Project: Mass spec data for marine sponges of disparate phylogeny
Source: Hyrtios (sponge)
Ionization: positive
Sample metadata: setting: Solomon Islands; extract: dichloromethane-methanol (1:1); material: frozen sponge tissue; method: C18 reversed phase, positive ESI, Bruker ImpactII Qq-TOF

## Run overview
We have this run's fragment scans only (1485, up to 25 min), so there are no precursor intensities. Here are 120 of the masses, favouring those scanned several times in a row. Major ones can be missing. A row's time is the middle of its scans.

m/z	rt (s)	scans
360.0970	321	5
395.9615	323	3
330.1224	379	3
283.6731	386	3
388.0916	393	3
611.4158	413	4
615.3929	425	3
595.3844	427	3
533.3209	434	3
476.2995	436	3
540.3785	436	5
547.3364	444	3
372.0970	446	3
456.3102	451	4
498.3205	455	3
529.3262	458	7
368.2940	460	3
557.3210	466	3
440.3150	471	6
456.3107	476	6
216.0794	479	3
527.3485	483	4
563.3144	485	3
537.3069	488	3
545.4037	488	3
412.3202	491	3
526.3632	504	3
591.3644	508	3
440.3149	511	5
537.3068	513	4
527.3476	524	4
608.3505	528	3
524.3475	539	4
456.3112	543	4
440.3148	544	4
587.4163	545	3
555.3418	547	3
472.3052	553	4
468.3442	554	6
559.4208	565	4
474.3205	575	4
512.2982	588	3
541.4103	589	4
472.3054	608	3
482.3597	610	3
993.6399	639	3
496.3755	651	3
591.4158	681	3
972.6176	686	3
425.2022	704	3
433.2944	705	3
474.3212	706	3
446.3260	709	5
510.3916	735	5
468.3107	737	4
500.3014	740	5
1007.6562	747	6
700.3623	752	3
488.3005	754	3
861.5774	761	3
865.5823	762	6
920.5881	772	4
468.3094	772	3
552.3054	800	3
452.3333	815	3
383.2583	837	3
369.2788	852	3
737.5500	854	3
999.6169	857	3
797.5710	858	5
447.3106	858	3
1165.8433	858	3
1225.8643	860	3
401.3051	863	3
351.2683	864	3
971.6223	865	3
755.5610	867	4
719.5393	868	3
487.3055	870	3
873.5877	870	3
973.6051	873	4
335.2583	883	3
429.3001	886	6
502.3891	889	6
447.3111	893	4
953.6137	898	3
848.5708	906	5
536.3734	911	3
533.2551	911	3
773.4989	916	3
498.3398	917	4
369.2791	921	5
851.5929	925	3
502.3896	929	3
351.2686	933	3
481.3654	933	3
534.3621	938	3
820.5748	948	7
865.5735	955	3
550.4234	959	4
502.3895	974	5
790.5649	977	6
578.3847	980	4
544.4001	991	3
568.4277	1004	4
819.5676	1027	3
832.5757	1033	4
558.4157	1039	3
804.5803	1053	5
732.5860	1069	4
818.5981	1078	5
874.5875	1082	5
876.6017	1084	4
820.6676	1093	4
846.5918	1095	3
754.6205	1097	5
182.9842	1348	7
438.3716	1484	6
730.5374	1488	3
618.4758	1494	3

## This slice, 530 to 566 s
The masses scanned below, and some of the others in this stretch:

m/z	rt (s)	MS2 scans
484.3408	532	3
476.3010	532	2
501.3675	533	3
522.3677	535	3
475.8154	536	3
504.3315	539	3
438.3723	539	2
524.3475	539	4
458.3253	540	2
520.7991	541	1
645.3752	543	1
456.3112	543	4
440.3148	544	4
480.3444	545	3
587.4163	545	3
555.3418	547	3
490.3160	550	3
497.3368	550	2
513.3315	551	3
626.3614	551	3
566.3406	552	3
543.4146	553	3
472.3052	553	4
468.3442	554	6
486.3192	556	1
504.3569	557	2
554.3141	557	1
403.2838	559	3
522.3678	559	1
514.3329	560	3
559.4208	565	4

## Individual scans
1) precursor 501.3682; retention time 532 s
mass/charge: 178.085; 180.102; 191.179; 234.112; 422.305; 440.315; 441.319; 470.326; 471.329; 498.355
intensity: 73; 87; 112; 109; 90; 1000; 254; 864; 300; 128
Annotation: Tentative composition C30H49N2O4+.
Fragment ions:
178.085 = C10H12NO2+
180.102 = C10H14NO2+
234.112 = C13H16NO3+
422.305 = C28H40NO2+
440.315 = C28H42NO3+ loss of C2H7NO
470.326 = C29H44NO4+ loss of CH5N

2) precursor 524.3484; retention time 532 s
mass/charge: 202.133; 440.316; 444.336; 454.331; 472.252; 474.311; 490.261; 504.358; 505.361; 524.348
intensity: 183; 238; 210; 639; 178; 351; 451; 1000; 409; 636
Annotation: No confident match or formula.

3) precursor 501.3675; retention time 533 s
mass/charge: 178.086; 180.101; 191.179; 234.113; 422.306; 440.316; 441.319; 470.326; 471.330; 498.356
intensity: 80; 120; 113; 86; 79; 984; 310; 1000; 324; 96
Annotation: Tentative composition C30H49N2O4+.
Fragment ions:
178.086 = C10H12NO2+
180.101 = C10H14NO2+
234.113 = C13H16NO3+
422.306 = C28H40NO2+
440.316 = C28H42NO3+ loss of C2H7NO
470.326 = C29H44NO4+ loss of CH5N

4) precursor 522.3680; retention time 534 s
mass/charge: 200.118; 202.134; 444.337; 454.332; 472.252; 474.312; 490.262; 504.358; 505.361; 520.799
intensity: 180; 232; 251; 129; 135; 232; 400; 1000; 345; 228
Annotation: C32H48N3O3+; most likely C32H47N3O3 as [M+H]+. No structure assigned.
Fragment ions:
200.118 = C12H14N3+
202.134 = C12H16N3+
444.337 = C30H42N3+ loss of C2H6O3
454.332 = C29H44NO3+ loss of C3H4N2
474.312 = C30H40N3O2+
504.358 = C32H46N3O2+ loss of H2O

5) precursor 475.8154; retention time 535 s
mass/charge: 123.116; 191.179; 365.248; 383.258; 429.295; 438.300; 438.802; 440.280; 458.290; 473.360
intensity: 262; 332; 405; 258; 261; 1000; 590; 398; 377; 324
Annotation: By mass alone: 123.116 C9H15+.

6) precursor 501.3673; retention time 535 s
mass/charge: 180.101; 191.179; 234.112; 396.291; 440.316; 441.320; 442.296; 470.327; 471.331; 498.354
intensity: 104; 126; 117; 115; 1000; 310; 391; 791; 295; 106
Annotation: Tentative composition C30H49N2O4+.
Fragment ions:
180.101 = C10H14NO2+
234.112 = C13H16NO3+
396.291 = C26H38NO2+
440.316 = C28H42NO3+ loss of C2H7NO
442.296 = C27H40NO4+ loss of C3H9N
470.327 = C29H44NO4+ loss of CH5N

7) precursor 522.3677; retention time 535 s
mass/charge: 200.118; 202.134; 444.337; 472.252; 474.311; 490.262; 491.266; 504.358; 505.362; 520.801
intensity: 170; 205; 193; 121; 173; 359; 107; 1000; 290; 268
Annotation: C32H48N3O3+; most likely C32H47N3O3 as [M+H]+. No structure assigned.
Fragment ions:
200.118 = C12H14N3+
202.134 = C12H16N3+
444.337 = C30H42N3+ loss of C2H6O3
474.311 = C30H40N3O2+
504.358 = C32H46N3O2+ loss of H2O

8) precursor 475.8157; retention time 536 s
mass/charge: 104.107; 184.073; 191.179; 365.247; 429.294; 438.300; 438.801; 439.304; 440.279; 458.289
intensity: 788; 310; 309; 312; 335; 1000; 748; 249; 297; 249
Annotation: By mass alone: 104.107 C5H14NO+. Possible markers: 104.107 (choline).

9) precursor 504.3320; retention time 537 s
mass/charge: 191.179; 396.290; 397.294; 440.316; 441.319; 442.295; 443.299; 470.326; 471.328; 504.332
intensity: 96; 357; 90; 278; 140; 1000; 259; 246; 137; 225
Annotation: Losses from the precursor: CH2O2 + H2O to 440.316. Ranked ion formulas (unconfirmed): C29H46NO6+, score 0.63. Under C29H46NO6+: fragment formulas: 442.295 C27H40NO4+, 440.316 C28H42NO3+, 396.290 C26H38NO2+.

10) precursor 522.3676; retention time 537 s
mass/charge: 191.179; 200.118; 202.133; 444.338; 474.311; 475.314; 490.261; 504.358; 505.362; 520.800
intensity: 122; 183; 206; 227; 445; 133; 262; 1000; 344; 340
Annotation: C32H48N3O3+; most likely C32H47N3O3 as [M+H]+. No structure assigned.
Fragment ions:
200.118 = C12H14N3+
202.133 = C12H16N3+
444.338 = C30H42N3+ loss of C2H6O3
474.311 = C30H40N3O2+
504.358 = C32H46N3O2+ loss of H2O

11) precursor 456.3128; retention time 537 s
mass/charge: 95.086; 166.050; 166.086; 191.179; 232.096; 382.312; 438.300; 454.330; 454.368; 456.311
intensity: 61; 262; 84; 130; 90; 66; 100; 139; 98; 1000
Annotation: Losses from the precursor: H2O to 438.300, C2H2O3 to 382.312. By mass alone: 95.086 C7H11+.

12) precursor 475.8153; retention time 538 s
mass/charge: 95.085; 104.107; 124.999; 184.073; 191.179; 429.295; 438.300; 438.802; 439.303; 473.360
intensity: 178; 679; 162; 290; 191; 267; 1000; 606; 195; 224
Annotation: By mass alone: 104.107 C5H14NO+, 95.085 C7H11+. Possible markers: 104.107 (choline).

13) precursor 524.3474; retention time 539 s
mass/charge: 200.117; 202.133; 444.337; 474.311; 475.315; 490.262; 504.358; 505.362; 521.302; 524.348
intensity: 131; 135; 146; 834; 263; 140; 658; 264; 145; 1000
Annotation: Unknown.

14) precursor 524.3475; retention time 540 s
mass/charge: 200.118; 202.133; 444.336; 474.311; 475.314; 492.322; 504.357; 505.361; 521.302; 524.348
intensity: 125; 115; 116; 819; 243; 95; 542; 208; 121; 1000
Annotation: Losses from the precursor: CH4O to 492.322.

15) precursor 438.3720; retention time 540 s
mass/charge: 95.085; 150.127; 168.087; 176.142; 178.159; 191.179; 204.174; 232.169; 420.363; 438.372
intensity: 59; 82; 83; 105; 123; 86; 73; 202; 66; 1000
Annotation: C30H48NO+; most likely C30H47NO as [M+H]+. No structure assigned. Likely class: Prenol lipids.
Fragment ions:
95.085 = C7H11+
150.127 = C10H16N+
176.142 = C12H18N+
178.159 = C12H20N+
204.174 = C14H22N+
232.169 = C15H22NO+
420.363 = C30H46N+ loss of H2O
438.372 = C30H48NO+ (precursor)

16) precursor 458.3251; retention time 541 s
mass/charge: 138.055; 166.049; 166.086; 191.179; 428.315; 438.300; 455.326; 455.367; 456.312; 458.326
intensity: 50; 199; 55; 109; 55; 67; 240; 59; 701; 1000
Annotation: No confident match or formula.

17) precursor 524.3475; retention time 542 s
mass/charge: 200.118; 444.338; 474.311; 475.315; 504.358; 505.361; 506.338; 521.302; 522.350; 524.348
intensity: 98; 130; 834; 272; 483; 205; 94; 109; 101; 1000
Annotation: Losses from the precursor: H2O to 506.338.

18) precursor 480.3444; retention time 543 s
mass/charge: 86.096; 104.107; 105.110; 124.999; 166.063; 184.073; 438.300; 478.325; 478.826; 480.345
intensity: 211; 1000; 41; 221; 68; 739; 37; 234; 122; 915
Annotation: C24H51NO6P+; most likely C24H50NO6P as [M+H]+. No structure assigned.
Fragment ions:
86.096 = C5H12N+
104.107 = C5H14NO+
124.999 = C2H6O4P+
166.063 = C5H13NO3P+
184.073 = C5H15NO4P+
480.345 = C24H51NO6P+ (precursor)

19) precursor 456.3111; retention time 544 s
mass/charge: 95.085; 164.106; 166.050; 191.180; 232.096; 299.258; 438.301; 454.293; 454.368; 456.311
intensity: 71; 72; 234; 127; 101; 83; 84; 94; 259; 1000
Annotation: Losses from the precursor: H2O to 438.301. By mass alone: 95.085 C7H11+.

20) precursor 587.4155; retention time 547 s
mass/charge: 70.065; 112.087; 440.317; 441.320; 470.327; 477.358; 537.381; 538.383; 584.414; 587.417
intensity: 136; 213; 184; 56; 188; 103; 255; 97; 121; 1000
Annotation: C33H55N4O5+; most likely C33H54N4O5 as [M+H]+. No structure assigned.
Fragment ions:
70.065 = C4H8N+
112.087 = C5H10N3+
440.317 = C28H42NO3+
470.327 = C29H44NO4+
537.381 = C32H49N4O3+

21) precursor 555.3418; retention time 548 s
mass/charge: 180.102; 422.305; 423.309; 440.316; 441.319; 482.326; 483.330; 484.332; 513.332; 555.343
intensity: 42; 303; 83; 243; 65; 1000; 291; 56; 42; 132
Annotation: Tentative composition C32H47N2O6+.
Fragment ions:
180.102 = C10H14NO2+
422.305 = C28H40NO2+
440.316 = C28H42NO3+
482.326 = C30H44NO4+ loss of C2H3NO2
513.332 = C30H45N2O5+ loss of C2H2O
555.343 = C32H47N2O6+ (precursor)

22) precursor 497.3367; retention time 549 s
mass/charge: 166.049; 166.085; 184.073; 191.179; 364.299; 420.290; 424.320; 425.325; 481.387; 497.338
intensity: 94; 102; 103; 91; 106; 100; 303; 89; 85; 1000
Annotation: Ranked ion formulas (unconfirmed): C30H45N2O4+, score 0.68. Under C30H45N2O4+: fragments: 424.320 C28H42NO2+, 420.290 C28H38NO2+, 364.299 C26H38N+, 166.085 C9H12NO2+, 166.049 C8H8NO3+.

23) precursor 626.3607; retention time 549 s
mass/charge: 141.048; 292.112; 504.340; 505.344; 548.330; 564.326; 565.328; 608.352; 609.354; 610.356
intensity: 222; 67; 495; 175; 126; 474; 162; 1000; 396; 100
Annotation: Tentative composition C35H52N3O5S+.
Fragment ions:
141.048 = C6H9N2S+
548.330 = C33H46N3O2S+ loss of C2H6O3
564.326 = C33H46N3O3S+ loss of C2H6O2
608.352 = C35H50N3O4S+ loss of H2O

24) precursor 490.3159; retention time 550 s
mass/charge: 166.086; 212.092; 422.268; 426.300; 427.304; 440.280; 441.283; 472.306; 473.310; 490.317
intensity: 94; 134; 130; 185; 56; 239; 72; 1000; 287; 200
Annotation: Tentative composition C28H44NO6+.
Fragment ions:
166.086 = C9H12NO2+
212.092 = C10H14NO4+
422.268 = C27H36NO3+
426.300 = C27H40NO3+ loss of CH2O2 + H2O
440.280 = C27H38NO4+
472.306 = C28H42NO5+ loss of H2O
490.317 = C28H44NO6+ (precursor)

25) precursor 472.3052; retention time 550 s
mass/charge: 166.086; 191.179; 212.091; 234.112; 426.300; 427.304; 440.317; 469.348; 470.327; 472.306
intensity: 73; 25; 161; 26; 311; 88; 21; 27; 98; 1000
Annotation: C28H42NO5+; most likely C28H41NO5 as [M+H]+. No structure assigned.
Fragment ions:
166.086 = C9H12NO2+
212.091 = C10H14NO4+
234.112 = C13H16NO3+
426.300 = C27H40NO3+ loss of CH2O2
472.306 = C28H42NO5+ (precursor)

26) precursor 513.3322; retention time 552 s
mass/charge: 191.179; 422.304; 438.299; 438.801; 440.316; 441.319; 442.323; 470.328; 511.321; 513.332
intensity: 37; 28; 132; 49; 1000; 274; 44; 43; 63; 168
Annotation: Composition C30H45N2O5+; not identified further. This ion alone may not settle the call.
Fragment ions:
438.299 = C28H40NO3+ loss of C2H5NO2
440.316 = C28H42NO3+ loss of C2H3NO2
470.328 = C29H44NO4+ loss of HNCO
513.332 = C30H45N2O5+ (precursor)

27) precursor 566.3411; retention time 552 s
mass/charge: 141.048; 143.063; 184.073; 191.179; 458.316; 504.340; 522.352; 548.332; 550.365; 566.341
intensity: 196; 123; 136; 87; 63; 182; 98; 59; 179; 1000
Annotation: Losses from the precursor: H2O to 548.332, CO2 to 522.352.

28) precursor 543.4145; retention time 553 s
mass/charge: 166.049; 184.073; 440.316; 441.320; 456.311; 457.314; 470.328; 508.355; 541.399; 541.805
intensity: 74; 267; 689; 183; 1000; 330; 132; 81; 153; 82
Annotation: Ranked ion formulas (unconfirmed): C33H55N2O4+, score 0.21.

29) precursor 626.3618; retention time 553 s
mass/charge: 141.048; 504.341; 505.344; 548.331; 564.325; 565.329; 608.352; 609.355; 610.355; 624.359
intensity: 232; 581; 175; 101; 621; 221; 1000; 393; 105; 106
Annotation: Tentative composition C35H52N3O5S+.
Fragment ions:
141.048 = C6H9N2S+
548.331 = C33H46N3O2S+ loss of C2H6O3
564.325 = C33H46N3O3S+ loss of C2H6O2
608.352 = C35H50N3O4S+ loss of H2O

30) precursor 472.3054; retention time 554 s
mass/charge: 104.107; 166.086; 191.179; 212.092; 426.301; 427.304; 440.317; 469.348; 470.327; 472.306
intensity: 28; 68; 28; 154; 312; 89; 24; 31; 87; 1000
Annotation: C28H42NO5+; most likely C28H41NO5 as [M+H]+. No structure assigned.
Fragment ions:
104.107 = C5H14NO+
166.086 = C9H12NO2+
212.092 = C10H14NO4+
426.301 = C27H40NO3+ loss of CH2O2
472.306 = C28H42NO5+ (precursor)

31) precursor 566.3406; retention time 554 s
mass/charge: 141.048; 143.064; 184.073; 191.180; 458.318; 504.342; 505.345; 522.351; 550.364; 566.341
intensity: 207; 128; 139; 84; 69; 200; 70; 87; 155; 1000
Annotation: Losses from the precursor: CO2 to 522.351.

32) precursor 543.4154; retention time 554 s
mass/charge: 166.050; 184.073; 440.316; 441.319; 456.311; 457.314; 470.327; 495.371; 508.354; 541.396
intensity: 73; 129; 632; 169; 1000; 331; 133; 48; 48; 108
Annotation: Ranked ion formulas (unconfirmed): C33H55N2O4+, score 0.21.

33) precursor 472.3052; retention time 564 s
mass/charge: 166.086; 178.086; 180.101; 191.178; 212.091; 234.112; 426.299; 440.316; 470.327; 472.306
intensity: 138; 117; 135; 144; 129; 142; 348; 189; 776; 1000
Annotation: C28H42NO5+; most likely C28H41NO5 as [M+H]+. No structure assigned.
Fragment ions:
166.086 = C9H12NO2+
178.086 = C10H12NO2+
180.101 = C10H14NO2+
212.091 = C10H14NO4+
234.112 = C13H16NO3+
426.299 = C27H40NO3+ loss of CH2O2
472.306 = C28H42NO5+ (precursor)

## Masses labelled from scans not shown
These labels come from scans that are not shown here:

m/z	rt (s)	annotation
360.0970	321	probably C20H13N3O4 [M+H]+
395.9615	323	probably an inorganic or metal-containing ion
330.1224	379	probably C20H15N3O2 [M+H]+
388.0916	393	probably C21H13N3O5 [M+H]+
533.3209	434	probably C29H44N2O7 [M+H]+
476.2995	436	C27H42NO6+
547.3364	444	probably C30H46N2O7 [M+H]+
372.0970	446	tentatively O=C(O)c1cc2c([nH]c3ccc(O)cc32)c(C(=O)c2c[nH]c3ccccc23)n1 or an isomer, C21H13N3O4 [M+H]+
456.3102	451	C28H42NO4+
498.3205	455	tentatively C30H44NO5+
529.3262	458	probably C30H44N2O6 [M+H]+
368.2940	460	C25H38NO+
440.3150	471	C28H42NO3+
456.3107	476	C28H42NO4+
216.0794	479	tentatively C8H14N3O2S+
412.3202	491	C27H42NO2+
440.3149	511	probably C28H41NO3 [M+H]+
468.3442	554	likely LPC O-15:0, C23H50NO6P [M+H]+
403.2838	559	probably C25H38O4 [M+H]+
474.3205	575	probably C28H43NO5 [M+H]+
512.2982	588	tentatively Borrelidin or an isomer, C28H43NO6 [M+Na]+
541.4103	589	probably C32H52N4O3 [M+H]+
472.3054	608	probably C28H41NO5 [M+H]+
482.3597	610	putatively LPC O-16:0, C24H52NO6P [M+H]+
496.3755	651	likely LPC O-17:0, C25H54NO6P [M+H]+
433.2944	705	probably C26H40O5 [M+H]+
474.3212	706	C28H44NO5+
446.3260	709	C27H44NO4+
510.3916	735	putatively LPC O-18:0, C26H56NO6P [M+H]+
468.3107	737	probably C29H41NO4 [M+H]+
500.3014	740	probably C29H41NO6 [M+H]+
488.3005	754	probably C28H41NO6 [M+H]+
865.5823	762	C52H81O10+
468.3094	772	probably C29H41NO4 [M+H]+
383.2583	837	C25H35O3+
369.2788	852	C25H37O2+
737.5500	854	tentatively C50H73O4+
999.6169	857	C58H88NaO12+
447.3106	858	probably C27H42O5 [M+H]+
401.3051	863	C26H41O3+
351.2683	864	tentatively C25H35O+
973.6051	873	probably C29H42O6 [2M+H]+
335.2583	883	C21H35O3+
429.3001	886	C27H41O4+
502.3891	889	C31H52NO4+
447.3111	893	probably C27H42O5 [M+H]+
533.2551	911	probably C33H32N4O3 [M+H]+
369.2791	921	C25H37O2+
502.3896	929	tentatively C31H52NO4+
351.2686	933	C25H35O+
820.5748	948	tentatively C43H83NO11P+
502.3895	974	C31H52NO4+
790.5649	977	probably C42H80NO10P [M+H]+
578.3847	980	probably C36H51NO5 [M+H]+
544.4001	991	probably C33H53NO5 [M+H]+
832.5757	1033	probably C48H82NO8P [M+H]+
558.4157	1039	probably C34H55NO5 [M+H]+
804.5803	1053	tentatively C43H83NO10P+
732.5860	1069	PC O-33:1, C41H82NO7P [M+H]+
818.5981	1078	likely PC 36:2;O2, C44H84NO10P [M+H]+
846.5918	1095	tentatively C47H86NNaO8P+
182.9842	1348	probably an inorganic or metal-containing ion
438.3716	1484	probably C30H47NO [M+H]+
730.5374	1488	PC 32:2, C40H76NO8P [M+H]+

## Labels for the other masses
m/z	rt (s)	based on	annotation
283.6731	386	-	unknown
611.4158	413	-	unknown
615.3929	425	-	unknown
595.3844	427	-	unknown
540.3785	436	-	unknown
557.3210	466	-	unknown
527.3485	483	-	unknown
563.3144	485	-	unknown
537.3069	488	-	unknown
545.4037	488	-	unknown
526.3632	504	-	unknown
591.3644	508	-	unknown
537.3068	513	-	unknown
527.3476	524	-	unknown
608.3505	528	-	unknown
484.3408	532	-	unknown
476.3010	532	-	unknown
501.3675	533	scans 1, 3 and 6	tentatively C30H49N2O4+
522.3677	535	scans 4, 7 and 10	probably C32H47N3O3 [M+H]+
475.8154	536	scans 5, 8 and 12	unknown
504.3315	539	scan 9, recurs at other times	unknown (perhaps background, or a peak's tail)
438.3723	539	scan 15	probably C30H47NO [M+H]+
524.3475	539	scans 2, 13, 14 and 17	unknown
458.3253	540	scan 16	unknown
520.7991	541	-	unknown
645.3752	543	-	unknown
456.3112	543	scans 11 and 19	unknown
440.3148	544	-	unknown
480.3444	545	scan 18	probably C24H50NO6P [M+H]+
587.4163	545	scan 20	probably C33H54N4O5 [M+H]+
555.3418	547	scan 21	tentatively C32H47N2O6+
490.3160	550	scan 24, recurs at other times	tentatively C28H44NO6+ (perhaps background, or a peak's tail)
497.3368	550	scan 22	unknown
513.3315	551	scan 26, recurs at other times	probably C30H45N2O5+ (perhaps background, or a peak's tail)
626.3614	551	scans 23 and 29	tentatively C35H52N3O5S+
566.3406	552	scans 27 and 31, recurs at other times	unknown (perhaps background, or a peak's tail)
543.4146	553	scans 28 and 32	unknown
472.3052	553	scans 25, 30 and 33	probably C28H41NO5 [M+H]+
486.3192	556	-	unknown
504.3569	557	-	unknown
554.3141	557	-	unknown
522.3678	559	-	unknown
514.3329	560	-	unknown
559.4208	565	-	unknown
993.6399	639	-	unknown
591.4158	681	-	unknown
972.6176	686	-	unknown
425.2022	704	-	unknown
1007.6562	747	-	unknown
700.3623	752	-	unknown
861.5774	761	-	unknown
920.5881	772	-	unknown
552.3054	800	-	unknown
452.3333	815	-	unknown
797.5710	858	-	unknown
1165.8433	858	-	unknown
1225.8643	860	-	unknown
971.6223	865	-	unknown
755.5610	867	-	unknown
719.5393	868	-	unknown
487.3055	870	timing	probably [M+H]+ of the molecule that gives 973.6051 (C29H42O6)
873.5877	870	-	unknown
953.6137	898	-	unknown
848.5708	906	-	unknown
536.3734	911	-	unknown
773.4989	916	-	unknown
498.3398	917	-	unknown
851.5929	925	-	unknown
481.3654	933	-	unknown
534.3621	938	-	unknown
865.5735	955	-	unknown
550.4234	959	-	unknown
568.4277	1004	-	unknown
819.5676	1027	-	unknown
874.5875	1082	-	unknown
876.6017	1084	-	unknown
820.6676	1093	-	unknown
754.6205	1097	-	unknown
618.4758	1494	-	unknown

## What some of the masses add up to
- At 873 s, 2 masses probably come from one molecule, C29H42O6: 973.6051 [2M+H]+ and 487.3055 [M+H]+.